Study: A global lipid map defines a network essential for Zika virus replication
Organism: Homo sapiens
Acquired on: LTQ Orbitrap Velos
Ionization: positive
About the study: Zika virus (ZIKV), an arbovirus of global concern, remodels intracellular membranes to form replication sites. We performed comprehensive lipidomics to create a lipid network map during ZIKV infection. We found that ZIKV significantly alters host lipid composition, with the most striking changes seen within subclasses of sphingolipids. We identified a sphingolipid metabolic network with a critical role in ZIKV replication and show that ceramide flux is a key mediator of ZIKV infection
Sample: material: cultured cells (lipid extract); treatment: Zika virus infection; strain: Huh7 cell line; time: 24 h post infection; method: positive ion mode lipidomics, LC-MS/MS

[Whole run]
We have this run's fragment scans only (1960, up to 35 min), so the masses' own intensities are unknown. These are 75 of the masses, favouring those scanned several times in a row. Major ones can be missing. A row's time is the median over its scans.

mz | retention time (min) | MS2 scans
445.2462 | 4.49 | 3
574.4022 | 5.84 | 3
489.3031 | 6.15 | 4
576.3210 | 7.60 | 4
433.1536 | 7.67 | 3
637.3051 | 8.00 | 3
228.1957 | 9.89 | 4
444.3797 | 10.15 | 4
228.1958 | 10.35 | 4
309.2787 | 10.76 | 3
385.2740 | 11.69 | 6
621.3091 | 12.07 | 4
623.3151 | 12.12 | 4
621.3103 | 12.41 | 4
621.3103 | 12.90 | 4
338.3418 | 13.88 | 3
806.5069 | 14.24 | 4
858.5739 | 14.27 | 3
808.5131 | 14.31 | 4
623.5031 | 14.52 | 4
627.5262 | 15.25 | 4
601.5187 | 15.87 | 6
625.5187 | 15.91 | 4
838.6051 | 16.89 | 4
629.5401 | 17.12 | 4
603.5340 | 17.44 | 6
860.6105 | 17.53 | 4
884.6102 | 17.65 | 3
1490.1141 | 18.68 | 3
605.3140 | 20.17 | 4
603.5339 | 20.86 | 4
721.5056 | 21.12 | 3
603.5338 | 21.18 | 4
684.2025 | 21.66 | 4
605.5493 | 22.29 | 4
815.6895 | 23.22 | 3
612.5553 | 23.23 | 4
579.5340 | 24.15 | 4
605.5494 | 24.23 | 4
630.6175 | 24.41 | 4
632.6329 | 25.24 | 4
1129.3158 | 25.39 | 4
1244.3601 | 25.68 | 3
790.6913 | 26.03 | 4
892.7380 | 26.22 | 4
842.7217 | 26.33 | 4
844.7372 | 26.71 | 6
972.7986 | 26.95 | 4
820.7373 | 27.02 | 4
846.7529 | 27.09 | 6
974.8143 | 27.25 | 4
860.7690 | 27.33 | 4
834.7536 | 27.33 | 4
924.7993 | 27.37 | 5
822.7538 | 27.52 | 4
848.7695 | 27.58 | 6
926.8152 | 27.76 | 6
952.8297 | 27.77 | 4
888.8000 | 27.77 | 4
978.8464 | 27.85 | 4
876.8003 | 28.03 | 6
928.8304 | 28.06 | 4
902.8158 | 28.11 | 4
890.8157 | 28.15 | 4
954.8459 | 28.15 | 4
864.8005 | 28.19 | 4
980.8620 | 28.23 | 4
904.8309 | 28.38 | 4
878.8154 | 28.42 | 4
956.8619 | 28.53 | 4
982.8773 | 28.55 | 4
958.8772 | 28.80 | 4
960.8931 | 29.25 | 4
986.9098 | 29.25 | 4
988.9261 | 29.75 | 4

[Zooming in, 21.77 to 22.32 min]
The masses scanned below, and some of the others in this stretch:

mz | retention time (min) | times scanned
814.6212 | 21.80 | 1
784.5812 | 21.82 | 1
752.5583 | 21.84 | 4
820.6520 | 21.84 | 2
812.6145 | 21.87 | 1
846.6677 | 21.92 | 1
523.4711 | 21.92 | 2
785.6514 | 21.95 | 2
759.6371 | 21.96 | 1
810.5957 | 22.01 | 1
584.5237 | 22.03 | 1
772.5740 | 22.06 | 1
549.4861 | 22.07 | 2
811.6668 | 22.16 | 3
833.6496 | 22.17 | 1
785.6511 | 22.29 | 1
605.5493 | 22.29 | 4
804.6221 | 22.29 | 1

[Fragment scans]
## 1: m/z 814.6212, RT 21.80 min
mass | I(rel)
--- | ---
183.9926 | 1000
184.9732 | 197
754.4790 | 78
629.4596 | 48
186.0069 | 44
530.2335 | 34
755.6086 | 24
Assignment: Ion formula probably C46H87NO8P+. The selected precursor is its M+2 isotope peak.

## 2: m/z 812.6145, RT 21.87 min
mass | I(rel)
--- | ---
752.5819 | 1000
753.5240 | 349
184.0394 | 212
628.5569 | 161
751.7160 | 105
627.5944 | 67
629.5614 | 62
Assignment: Ion formula probably C46H87NO8P+. This scan alone may not settle the call. Some main peaks are unassigned, so the spectrum may be mixed.

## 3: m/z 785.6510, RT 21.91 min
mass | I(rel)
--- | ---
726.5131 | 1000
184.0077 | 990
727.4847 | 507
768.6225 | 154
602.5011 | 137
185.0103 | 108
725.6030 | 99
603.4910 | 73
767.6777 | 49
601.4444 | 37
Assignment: Ion formula probably C45H90N2O6P+. Some main peaks are unassigned, so the spectrum may be mixed.

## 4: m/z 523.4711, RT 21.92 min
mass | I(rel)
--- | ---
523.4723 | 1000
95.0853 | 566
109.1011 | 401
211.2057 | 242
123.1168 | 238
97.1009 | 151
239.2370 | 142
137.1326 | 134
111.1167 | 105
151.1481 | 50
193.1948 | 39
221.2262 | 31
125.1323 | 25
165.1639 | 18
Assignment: Ion formula probably C33H63O4+.
Assigned peaks: 523.4723 C33H63O4+ precursor | 239.2370 C16H31O+ | 221.2262 C16H29+ | 211.2057 C14H27O+ | 193.1948 C14H25+ | 151.1481 C11H19+ | 137.1326 C10H17+ | 125.1323 C9H17+ | 123.1168 C9H15+ | 111.1167 C8H15+ | 109.1011 C8H13+ | 97.1009 C7H13+ | 95.0853 C7H11+

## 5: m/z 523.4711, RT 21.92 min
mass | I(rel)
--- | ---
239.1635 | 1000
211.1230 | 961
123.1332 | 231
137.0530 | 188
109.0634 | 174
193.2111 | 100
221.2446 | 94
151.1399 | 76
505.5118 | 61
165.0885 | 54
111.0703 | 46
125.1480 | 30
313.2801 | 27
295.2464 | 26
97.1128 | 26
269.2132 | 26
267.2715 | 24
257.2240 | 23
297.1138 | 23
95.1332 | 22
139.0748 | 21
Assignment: The ion is C33H63O4+. This scan alone may not settle the call.

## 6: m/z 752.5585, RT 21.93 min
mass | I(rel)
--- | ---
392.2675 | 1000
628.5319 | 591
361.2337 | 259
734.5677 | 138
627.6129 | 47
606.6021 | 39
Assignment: A weak lead: PE O-38:5, C43H78NO7P, [M+H]+.
Assigned peaks: 628.5319 C40H70NO4+

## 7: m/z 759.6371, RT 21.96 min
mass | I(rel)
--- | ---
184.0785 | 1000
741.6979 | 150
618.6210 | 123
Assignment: The ion is C43H88N2O6P+. Some main peaks are unassigned, so the spectrum may be mixed.

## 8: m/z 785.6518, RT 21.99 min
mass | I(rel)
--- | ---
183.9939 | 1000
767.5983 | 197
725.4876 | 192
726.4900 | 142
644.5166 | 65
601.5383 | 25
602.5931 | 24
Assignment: The ion is C45H90N2O6P+. This scan alone may not settle the call.

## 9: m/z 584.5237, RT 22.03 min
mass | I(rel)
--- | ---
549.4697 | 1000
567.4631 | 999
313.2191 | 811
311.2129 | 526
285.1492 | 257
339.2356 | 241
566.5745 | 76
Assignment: Ion formula probably C35H70NO5+.

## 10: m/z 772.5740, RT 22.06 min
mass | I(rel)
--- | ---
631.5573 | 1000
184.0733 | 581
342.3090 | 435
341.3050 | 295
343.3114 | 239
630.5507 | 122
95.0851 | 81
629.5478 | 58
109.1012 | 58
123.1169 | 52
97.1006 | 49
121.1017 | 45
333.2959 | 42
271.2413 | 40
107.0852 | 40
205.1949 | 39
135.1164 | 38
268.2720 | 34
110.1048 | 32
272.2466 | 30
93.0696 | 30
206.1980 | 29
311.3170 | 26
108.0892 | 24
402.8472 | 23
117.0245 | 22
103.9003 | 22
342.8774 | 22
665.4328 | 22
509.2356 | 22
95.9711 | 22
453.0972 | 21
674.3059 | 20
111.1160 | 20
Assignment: Ion formula probably C43H81NO8P+. The selected precursor is its M+2 isotope peak.

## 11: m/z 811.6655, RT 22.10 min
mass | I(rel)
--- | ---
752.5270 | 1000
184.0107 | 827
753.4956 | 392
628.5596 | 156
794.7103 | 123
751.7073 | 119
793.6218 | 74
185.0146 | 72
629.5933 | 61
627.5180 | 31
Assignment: Ion formula probably C47H92N2O6P+. This scan alone may not settle the call. Some main peaks are unassigned, so the spectrum may be mixed.

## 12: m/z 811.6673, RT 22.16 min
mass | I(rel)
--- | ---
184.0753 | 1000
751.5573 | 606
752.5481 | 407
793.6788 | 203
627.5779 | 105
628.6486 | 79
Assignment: Likely the lipid SM 42:3;O2 (C47H91N2O6P, [M+H]+). Some main peaks are unassigned, so the spectrum may be mixed.

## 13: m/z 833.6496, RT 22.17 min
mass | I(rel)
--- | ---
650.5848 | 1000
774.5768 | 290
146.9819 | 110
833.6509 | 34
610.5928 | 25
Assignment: Comes out with scan 12, and together they fit one molecule, C47H91N2O6P, as [M+H]+ there and [M+Na]+ here. Likely the lipid SM 42:3;O2 (C47H91N2O6P, [M+Na]+).
Assigned peaks: 833.6509 C47H91N2NaO6P+ precursor | 774.5768 C44H82NNaO6P+ | 146.9819 C2H5NaO4P+

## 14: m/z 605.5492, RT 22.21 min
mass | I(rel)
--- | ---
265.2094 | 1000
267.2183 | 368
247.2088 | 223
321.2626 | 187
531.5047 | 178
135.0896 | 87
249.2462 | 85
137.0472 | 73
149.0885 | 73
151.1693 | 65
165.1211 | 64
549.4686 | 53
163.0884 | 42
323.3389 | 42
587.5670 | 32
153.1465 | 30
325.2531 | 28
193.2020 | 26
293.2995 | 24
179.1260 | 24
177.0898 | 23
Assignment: Ion formula probably C39H73O4+. This scan alone may not settle the call.

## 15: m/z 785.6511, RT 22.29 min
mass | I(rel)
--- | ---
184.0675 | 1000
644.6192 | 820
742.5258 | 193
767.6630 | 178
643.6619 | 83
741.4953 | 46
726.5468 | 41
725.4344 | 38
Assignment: Ion formula probably C45H90N2O6P+. This scan alone may not settle the call.

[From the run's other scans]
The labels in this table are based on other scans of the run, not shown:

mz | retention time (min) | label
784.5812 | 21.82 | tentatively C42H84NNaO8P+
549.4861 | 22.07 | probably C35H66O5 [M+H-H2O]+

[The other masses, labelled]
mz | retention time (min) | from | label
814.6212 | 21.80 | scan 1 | perhaps an isotope peak of C46H87NO8P+
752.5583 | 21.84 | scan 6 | tentatively PE O-38:5, C43H78NO7P [M+H]+
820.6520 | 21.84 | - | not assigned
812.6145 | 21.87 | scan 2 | tentatively C46H87NO8P+ (the spectrum may be mixed)
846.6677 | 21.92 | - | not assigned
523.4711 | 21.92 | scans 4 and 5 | tentatively C33H63O4+
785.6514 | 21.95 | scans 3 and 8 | tentatively C45H90N2O6P+ (the spectrum may be mixed)
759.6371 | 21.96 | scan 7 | probably C43H88N2O6P+ (the spectrum may be mixed)
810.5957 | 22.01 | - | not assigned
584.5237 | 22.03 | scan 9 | tentatively C35H70NO5+
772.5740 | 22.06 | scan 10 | perhaps an isotope peak of C43H81NO8P+
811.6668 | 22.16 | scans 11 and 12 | likely SM 42:3;O2, C47H91N2O6P [M+H]+ (the spectrum may be mixed)
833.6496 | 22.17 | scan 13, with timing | probably [M+Na]+ of the molecule that gives 811.6668 (likely SM 42:3;O2)
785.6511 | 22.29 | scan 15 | tentatively C45H90N2O6P+
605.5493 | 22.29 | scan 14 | tentatively C39H73O4+
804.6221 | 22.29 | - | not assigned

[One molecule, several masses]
- At 22.16 min, 2 masses probably come from one molecule, likely SM 42:3;O2 (C47H91N2O6P): 811.6668 [M+H]+ and 833.6496 [M+Na]+.